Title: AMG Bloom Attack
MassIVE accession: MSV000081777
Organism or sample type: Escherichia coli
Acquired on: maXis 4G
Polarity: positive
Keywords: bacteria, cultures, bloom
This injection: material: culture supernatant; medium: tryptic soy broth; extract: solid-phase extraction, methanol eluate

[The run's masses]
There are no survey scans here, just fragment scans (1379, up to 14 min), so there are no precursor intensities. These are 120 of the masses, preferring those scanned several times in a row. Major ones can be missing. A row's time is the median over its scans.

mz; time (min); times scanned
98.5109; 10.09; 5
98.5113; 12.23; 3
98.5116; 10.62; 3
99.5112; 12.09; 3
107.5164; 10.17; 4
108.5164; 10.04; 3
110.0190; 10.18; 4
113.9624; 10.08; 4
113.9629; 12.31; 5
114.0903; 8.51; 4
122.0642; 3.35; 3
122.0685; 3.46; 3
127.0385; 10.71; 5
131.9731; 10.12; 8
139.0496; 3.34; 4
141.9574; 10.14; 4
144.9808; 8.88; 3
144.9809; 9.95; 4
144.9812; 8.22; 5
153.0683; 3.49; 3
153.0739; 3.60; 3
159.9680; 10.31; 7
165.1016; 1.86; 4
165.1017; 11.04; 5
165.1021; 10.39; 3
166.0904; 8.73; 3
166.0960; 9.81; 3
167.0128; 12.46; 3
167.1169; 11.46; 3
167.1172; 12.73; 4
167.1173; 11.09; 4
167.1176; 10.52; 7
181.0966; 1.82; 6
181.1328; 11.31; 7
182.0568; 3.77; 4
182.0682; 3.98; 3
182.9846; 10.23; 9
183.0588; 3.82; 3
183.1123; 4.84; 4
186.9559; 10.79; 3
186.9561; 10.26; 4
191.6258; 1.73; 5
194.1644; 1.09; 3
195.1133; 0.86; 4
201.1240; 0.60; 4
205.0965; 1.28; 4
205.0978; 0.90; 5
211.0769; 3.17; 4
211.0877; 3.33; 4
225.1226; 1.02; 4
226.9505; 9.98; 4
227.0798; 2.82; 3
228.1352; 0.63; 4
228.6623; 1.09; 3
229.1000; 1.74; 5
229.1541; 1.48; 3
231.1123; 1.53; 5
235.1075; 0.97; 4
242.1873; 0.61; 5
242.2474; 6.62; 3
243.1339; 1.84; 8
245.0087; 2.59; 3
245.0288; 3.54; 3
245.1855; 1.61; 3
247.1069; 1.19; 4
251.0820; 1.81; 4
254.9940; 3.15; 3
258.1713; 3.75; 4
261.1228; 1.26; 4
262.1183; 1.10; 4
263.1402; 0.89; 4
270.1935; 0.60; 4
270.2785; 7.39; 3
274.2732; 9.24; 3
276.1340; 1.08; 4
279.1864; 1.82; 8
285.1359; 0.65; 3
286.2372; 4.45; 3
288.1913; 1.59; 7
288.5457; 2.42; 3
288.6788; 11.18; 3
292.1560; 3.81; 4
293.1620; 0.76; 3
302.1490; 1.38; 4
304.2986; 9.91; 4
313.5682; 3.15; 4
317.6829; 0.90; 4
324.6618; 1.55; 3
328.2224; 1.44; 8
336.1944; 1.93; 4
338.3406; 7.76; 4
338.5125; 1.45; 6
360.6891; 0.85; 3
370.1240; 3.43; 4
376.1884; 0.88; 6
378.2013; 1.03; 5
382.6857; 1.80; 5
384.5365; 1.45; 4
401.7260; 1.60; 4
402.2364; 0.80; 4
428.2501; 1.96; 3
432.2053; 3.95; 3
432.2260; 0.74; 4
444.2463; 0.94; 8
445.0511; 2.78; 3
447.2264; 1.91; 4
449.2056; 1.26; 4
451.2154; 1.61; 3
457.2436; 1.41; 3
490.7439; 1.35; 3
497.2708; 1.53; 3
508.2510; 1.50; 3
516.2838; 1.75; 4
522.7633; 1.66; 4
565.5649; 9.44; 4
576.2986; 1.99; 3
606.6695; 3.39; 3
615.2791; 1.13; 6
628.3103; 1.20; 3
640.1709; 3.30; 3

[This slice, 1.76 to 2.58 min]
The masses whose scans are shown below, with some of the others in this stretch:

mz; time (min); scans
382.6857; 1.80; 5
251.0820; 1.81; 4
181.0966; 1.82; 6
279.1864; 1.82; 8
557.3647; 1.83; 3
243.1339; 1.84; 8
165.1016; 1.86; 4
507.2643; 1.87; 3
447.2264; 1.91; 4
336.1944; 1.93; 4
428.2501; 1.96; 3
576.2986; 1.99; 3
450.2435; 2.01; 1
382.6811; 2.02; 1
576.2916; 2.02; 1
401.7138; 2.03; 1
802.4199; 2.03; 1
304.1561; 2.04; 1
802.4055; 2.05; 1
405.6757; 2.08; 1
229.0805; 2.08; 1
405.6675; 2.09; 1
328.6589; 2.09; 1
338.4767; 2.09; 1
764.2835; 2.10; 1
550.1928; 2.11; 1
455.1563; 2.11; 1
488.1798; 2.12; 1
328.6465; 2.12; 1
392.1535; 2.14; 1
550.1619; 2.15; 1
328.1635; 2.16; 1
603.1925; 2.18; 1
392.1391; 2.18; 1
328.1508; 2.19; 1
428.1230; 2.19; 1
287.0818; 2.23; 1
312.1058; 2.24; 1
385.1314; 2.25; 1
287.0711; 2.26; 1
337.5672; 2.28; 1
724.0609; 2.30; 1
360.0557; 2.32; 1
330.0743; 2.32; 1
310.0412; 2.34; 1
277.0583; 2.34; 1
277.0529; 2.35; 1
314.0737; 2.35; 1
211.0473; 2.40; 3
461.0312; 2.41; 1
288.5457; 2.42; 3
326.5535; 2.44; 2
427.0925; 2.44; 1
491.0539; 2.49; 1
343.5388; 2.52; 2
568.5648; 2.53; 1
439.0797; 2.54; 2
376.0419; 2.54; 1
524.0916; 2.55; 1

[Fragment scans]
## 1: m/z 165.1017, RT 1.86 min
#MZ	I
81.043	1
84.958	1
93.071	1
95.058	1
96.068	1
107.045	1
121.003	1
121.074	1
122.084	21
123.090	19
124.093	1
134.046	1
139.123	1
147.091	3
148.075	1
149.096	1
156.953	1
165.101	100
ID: Likely formula C9H12N2O ([M+H]+, ion C9H13N2O+). Likely class: Diazines.
Assigned peaks: 123.090: C7H11N2+; 147.091: C9H11N2+; 148.075: C9H10NO+; 165.101: C9H13N2O+ precursor

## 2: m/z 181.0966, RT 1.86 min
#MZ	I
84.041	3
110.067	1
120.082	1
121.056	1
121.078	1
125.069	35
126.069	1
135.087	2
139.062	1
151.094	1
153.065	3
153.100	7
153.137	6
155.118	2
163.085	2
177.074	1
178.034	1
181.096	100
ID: Ion formula C9H13N2O2+; adduct and structure open.
Assigned peaks: 125.069: C6H9N2O+; 153.065: C7H9N2O2+; 153.100: C8H13N2O+; 163.085: C9H11N2O+; 181.096: C9H13N2O2+ precursor

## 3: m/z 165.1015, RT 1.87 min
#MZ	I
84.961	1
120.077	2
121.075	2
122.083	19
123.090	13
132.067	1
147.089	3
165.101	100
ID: Likely formula C9H12N2O ([M+H]+, ion C9H13N2O+). Likely class: Diazines.
Assigned peaks: 121.075: C7H9N2+; 123.090: C7H11N2+; 165.101: C9H13N2O+ precursor

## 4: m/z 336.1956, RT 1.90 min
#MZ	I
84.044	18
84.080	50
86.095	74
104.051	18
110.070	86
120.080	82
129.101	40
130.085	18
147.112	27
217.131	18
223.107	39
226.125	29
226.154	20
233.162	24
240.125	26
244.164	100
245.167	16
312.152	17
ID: Tentatively Leu-Phe-Gly, CC(C)CC(N)C(=O)NC(Cc1ccccc1)C(=O)NCC(=O)O or a related isomer (C17H25N3O4, [M+H]+). Likely class: Polypeptides. This scan alone may not settle the call.
Assigned peaks: 84.044: C4H6NO+; 84.080: C5H10N+; 86.095: C5H12N+; 110.070: C5H8N3+; 120.080: C8H10N+; 129.101: C6H13N2O+; 130.085: C6H12NO2+; 147.112: C6H15N2O2+; 223.107: C11H15N2O3+; 226.154: C11H20N3O2+; 233.162: C14H21N2O+; 244.164: C11H22N3O3+
Possible structures for C17H25N3O4 [M+H]+ (probability): Leu-Phe-Gly, CC(C)CC(N)C(=O)NC(Cc1ccccc1)C(=O)NCC(=O)O, p=31%; Ile-Phe-Gly, CCC(C)C(N)C(=O)NC(Cc1ccccc1)C(=O)NCC(=O)O, p=5%; not listed, p=64%

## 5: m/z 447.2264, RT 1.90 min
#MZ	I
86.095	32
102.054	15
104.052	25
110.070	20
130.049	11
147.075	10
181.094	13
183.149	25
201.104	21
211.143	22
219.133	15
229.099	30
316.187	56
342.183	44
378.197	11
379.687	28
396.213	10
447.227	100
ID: Likely formula C19H34N4O6S ([M+H]+, ion C19H35N4O6S+).
Assigned peaks: 86.095: C5H12N+; 102.054: C4H8NO2+; 104.052: C4H10NS+; 110.070: C5H8N3+; 130.049: C5H8NO3+; 147.075: C5H11N2O3+; 183.149: C10H19N2O+; 201.104: C9H17N2OS+; 211.143: C11H19N2O2+; 219.133: C9H19N2O4+; 316.187: C14H26N3O5+; 378.197: C17H32NO6S+; 447.227: C19H35N4O6S+ precursor
Possible structures for C19H34N4O6S [M+H]+ (probability): CSCCC(N)C(=O)N1CCCC1C(=O)NC(CC(C)C)C(=O)NC(CO)C(=O)O (in silico), p=8%; CCC(C)C(NC(=O)C1CCCN1C(=O)C(N)CCSC)C(=O)NC(CO)C(=O)O (in silico), p=7%; not listed, p=85%

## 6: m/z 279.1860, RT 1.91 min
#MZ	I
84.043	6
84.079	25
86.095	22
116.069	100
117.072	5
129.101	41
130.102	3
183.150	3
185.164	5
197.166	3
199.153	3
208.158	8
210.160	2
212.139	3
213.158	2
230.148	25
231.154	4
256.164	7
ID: By mass alone: 116.069 C5H10NO2+, 86.095 C5H12N+, 84.079 C5H10N+.

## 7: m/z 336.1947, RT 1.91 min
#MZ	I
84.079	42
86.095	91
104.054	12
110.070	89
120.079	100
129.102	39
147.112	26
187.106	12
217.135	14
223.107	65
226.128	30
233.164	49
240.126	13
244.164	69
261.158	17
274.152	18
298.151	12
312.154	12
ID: Tentatively Leu-Phe-Gly, CC(C)CC(N)C(=O)NC(Cc1ccccc1)C(=O)NCC(=O)O or a related isomer (C17H25N3O4, [M+H]+). Likely class: Polypeptides. This scan alone may not settle the call.
Assigned peaks: 84.079: C5H10N+; 86.095: C5H12N+; 110.070: C5H8N3+; 120.079: C8H10N+; 129.102: C6H13N2O+; 147.112: C6H15N2O2+; 187.106: C8H15N2O3+; 217.135: C13H17N2O+; 223.107: C11H15N2O3+; 233.164: C14H21N2O+; 244.164: C11H22N3O3+; 261.158: C15H21N2O2+; 274.152: C15H20N3O2+
Possible structures for C17H25N3O4 [M+H]+ (probability): Leu-Phe-Gly, CC(C)CC(N)C(=O)NC(Cc1ccccc1)C(=O)NCC(=O)O, p=34%; Ile-Phe-Gly, CCC(C)C(N)C(=O)NC(Cc1ccccc1)C(=O)NCC(=O)O, p=6%; not listed, p=60%

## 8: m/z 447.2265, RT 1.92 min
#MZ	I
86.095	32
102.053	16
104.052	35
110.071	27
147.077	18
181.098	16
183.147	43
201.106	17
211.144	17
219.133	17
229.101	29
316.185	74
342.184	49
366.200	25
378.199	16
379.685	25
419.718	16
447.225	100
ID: Likely formula C19H34N4O6S ([M+H]+, ion C19H35N4O6S+).
Assigned peaks: 86.095: C5H12N+; 104.052: C4H10NS+; 110.071: C5H8N3+; 147.077: C5H11N2O3+; 181.098: C9H13N2O2+; 183.147: C10H19N2O+; 201.106: C9H17N2OS+; 211.144: C11H19N2O2+; 219.133: C9H19N2O4+; 366.200: C18H28N3O5+; 378.199: C19H28N3O5+; 447.225: C19H35N4O6S+ precursor
Possible structures for C19H34N4O6S [M+H]+ (probability): CSCCC(N)C(=O)N1CCCC1C(=O)NC(CC(C)C)C(=O)NC(CO)C(=O)O (in silico), p=8%; CCC(C)C(NC(=O)C1CCCN1C(=O)C(N)CCSC)C(=O)NC(CO)C(=O)O (in silico), p=7%; not listed, p=85%

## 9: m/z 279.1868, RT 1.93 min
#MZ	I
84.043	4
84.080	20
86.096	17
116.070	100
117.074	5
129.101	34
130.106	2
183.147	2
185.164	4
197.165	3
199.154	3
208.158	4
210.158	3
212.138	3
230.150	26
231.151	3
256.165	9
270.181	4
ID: By mass alone: 116.070 C5H10NO2+, 86.096 C5H12N+, 84.080 C5H10N+.

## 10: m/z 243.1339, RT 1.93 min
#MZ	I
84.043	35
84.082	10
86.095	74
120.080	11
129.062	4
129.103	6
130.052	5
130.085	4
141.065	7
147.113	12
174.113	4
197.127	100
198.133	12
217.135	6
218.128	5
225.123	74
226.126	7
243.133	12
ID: Ion formula C11H19N2O4+; adduct and structure open. Likely class: Carboxylic acids and derivatives.
Assigned peaks: 84.043: C4H6NO+; 84.082: C5H10N+; 86.095: C5H12N+; 120.080: C8H10N+; 129.103: C6H13N2O+; 130.085: C6H12NO2+; 141.065: C6H9N2O2+; 147.113: C6H15N2O2+; 197.127: C10H17N2O2+; 225.123: C11H17N2O3+; 243.133: C11H19N2O4+ precursor

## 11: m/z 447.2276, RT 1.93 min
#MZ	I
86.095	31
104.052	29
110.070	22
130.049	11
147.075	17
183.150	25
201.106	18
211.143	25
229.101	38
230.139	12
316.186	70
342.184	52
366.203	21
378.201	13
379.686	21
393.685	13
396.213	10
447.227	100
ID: Likely formula C19H34N4O6S ([M+H]+, ion C19H35N4O6S+).
Assigned peaks: 86.095: C5H12N+; 104.052: C4H10NS+; 110.070: C5H8N3+; 130.049: C5H8NO3+; 147.075: C5H11N2O3+; 183.150: C10H19N2O+; 201.106: C9H17N2OS+; 211.143: C11H19N2O2+; 230.139: C11H20NO4+; 342.184: C16H28N3O3S+; 378.201: C19H28N3O5+; 447.227: C19H35N4O6S+ precursor
Possible structures for C19H34N4O6S [M+H]+ (probability): CSCCC(N)C(=O)N1CCCC1C(=O)NC(CC(C)C)C(=O)NC(CO)C(=O)O (in silico), p=8%; CCC(C)C(NC(=O)C1CCCN1C(=O)C(N)CCSC)C(=O)NC(CO)C(=O)O (in silico), p=7%; not listed, p=85%

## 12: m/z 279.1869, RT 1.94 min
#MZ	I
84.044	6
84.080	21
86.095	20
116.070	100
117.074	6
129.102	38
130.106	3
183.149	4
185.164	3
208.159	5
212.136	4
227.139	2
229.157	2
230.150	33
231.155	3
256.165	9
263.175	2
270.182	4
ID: By mass alone: 116.070 C5H10NO2+, 86.095 C5H12N+, 84.080 C5H10N+.

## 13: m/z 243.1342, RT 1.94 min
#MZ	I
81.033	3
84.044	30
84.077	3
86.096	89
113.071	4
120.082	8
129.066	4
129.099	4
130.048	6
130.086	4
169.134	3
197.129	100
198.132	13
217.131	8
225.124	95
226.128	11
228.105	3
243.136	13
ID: Ion formula C11H19N2O4+; adduct and structure open. Likely class: Carboxylic acids and derivatives.
Assigned peaks: 84.044: C4H6NO+; 86.096: C5H12N+; 120.082: C8H10N+; 130.086: C6H12NO2+; 197.129: C10H17N2O2+; 225.124: C11H17N2O3+; 243.136: C11H19N2O4+ precursor

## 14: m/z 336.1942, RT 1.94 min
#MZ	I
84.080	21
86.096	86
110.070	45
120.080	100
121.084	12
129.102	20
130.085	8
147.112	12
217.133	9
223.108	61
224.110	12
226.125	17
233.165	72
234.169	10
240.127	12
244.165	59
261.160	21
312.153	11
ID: Tentatively Leu-Phe-Gly, CC(C)CC(N)C(=O)NC(Cc1ccccc1)C(=O)NCC(=O)O or a related isomer (C17H25N3O4, [M+H]+). Likely class: Polypeptides. This scan alone may not settle the call.
Assigned peaks: 84.080: C5H10N+; 86.096: C5H12N+; 110.070: C5H8N3+; 120.080: C8H10N+; 129.102: C6H13N2O+; 130.085: C6H12NO2+; 147.112: C6H15N2O2+; 217.133: C13H17N2O+; 223.108: C11H15N2O3+; 233.165: C14H21N2O+; 244.165: C11H22N3O3+; 261.160: C15H21N2O2+
Possible structures for C17H25N3O4 [M+H]+ (probability): Leu-Phe-Gly, CC(C)CC(N)C(=O)NC(Cc1ccccc1)C(=O)NCC(=O)O, p=31%; Ile-Phe-Gly, CCC(C)C(N)C(=O)NC(Cc1ccccc1)C(=O)NCC(=O)O, p=5%; not listed, p=64%

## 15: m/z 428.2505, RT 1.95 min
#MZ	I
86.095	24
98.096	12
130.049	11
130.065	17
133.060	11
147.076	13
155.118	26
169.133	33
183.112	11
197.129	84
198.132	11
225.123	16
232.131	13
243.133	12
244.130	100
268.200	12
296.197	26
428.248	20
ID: Likely formula C19H33N5O6 ([M+H]+, ion C19H34N5O6+).
Assigned peaks: 86.095: C5H12N+; 98.096: C6H12N+; 130.049: C5H8NO3+; 130.065: C9H8N+; 133.060: C4H9N2O3+; 147.076: C5H11N2O3+; 155.118: C8H15N2O+; 169.133: C9H17N2O+; 183.112: C9H15N2O2+; 197.129: C10H17N2O2+; 225.123: C11H17N2O3+; 243.133: C11H19N2O4+; 296.197: C15H26N3O3+; 428.248: C19H34N5O6+ precursor

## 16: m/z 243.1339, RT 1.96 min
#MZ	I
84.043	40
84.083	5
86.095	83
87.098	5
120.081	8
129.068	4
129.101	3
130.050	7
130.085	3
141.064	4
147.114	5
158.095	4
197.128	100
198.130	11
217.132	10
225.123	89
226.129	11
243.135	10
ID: Ion formula C11H19N2O4+; adduct and structure open. Likely class: Carboxylic acids and derivatives.
Assigned peaks: 84.043: C4H6NO+; 86.095: C5H12N+; 120.081: C8H10N+; 130.050: C5H8NO3+; 147.114: C6H15N2O2+; 197.128: C10H17N2O2+; 225.123: C11H17N2O3+; 243.135: C11H19N2O4+ precursor

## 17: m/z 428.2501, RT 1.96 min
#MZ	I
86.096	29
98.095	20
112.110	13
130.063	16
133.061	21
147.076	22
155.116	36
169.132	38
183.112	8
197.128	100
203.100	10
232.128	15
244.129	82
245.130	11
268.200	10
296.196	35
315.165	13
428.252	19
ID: Likely formula C19H33N5O6 ([M+H]+, ion C19H34N5O6+).
Assigned peaks: 86.096: C5H12N+; 98.095: C6H12N+; 112.110: C7H14N+; 133.061: C4H9N2O3+; 147.076: C5H11N2O3+; 155.116: C8H15N2O+; 169.132: C9H17N2O+; 183.112: C9H15N2O2+; 197.128: C10H17N2O2+; 232.128: C9H18N3O4+; 244.129: C10H18N3O4+; 268.200: C14H26N3O2+; 296.196: C15H26N3O3+; 315.165: C13H23N4O5+; 428.252: C19H34N5O6+ precursor

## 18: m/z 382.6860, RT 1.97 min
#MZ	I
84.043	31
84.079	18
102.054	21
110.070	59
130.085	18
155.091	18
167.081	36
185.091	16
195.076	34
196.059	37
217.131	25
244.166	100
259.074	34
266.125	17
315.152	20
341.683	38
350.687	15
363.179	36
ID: By mass alone: 102.054 C4H8NO2+, 84.079 C5H10N+.

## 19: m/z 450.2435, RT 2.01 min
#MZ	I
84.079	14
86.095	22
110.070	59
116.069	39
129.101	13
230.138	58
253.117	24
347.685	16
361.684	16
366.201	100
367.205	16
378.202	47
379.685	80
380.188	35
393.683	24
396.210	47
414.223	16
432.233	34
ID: Tentative composition C19H36N3O9+.
Assigned peaks: 84.079: C5H10N+; 86.095: C5H12N+; 110.070: C5H8N3+; 116.069: C5H10NO2+; 129.101: C6H13N2O+; 230.138: C11H20NO4+; 366.201: C18H28N3O5+; 378.202: C19H28N3O5+; 380.188: C16H30NO9+; 396.210: C19H30N3O6+; 414.223: C19H32N3O7+; 432.233: C19H34N3O8+
Possible structures for C19H35N3O9 [M+H]+ (probability): CC(C)CC(NCC(=O)C(O)C(O)C(O)CO)C(=O)NCC(=O)NC(C(=O)O)C(C)C (in silico), p=6%; CCC(C)C(NCC(=O)C(O)C(O)C(O)CO)C(=O)NCC(=O)NC(C(=O)O)C(C)C (in silico), p=4%; not listed, p=90%

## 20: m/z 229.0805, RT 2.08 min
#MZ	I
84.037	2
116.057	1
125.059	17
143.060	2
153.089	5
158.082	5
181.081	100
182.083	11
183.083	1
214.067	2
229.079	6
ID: Candidate ion formulas, none certain: C9H13N2O5+ 0.16.

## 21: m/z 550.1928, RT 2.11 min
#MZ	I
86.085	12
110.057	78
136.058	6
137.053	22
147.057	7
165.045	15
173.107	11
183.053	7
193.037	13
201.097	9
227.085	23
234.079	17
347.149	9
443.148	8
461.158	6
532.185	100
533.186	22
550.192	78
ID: Not annotated.

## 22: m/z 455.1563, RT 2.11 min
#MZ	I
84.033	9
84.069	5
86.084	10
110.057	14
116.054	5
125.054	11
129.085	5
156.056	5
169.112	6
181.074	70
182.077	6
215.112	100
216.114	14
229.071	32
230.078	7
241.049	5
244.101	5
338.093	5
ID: Candidate ion formulas, none certain: C22H23N4O7+ 0.09.

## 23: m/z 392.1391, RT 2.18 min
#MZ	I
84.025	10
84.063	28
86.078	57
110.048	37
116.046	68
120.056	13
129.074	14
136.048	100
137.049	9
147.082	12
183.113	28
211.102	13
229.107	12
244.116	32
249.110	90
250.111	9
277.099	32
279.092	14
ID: Unassigned.

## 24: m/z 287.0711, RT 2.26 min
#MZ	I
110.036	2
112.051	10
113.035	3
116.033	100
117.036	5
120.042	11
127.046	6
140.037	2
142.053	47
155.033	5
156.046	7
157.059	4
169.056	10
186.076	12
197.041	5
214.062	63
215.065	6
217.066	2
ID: Candidate ion formulas, none certain: C11H15N2O5S+ 0.12. By mass alone: 116.033 C4H6NO3+.

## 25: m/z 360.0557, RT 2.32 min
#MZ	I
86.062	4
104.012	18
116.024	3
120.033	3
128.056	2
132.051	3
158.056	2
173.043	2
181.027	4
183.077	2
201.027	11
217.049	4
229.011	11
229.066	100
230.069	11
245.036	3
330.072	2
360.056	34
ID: Unknown.

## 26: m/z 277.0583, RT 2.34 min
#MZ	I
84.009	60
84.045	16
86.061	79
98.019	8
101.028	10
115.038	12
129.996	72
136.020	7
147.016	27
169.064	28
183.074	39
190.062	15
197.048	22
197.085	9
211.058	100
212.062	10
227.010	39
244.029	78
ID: Precursor loses C6H8O6 to 101.028. By mass alone: 86.061 C4H8NO+, 84.045 C4H6NO+, 84.009 C3H2NO2+.

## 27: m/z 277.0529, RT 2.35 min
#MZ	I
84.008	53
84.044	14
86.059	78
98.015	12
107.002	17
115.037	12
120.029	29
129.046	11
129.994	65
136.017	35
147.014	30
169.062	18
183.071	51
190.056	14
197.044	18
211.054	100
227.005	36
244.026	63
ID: By mass alone: 86.059 C4H8NO+, 84.008 C3H2NO2+.

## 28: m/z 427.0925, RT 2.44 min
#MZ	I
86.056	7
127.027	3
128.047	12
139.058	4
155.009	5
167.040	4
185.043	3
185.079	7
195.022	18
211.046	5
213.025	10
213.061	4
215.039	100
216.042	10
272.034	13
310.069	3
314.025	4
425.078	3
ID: Candidate ion formulas, none certain: C16H19N4O8S+ 0.14.

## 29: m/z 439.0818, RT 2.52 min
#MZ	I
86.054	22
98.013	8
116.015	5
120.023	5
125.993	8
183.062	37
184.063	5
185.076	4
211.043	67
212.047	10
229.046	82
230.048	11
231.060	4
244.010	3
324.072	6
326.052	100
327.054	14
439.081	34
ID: Candidate ion formulas, none certain: C18H19N2O9S+ 0.11.

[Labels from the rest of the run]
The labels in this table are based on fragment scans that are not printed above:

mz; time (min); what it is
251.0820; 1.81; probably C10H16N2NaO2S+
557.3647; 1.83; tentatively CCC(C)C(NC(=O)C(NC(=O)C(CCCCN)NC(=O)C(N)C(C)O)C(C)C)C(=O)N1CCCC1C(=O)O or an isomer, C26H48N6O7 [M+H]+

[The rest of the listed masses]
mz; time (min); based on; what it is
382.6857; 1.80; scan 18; unassigned
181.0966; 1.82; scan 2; C9H13N2O2+
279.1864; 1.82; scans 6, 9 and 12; unassigned
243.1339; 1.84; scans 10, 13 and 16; C11H19N2O4+
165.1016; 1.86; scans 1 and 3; probably C9H12N2O [M+H]+
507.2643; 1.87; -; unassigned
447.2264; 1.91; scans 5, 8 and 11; probably C19H34N4O6S [M+H]+
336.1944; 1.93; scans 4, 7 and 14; tentatively Leu-Phe-Gly or an isomer, C17H25N3O4 [M+H]+
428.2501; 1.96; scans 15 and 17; probably C19H33N5O6 [M+H]+
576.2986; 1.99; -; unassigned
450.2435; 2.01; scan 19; tentatively C19H36N3O9+
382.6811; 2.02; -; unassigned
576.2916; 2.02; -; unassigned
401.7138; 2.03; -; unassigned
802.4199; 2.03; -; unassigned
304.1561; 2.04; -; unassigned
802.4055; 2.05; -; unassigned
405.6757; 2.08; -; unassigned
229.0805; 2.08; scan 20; unassigned
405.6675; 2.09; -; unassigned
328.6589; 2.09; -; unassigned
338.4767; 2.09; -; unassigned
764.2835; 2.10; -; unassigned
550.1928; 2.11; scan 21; unassigned
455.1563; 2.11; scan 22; unassigned
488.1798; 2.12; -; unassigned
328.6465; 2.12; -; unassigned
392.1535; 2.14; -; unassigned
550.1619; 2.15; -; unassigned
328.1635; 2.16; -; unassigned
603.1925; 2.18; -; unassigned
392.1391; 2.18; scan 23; unassigned
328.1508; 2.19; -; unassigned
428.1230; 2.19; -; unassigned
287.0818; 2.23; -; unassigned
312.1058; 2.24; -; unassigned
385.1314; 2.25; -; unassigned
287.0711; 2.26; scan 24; unassigned
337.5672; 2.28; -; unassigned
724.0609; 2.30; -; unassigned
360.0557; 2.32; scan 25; unassigned
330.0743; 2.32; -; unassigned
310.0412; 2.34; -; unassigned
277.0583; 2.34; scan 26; unassigned
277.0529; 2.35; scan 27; unassigned
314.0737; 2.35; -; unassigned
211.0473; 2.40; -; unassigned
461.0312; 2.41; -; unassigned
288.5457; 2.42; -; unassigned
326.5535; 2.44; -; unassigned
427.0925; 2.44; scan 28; unassigned
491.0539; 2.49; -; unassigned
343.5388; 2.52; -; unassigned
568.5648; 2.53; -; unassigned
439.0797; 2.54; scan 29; unassigned
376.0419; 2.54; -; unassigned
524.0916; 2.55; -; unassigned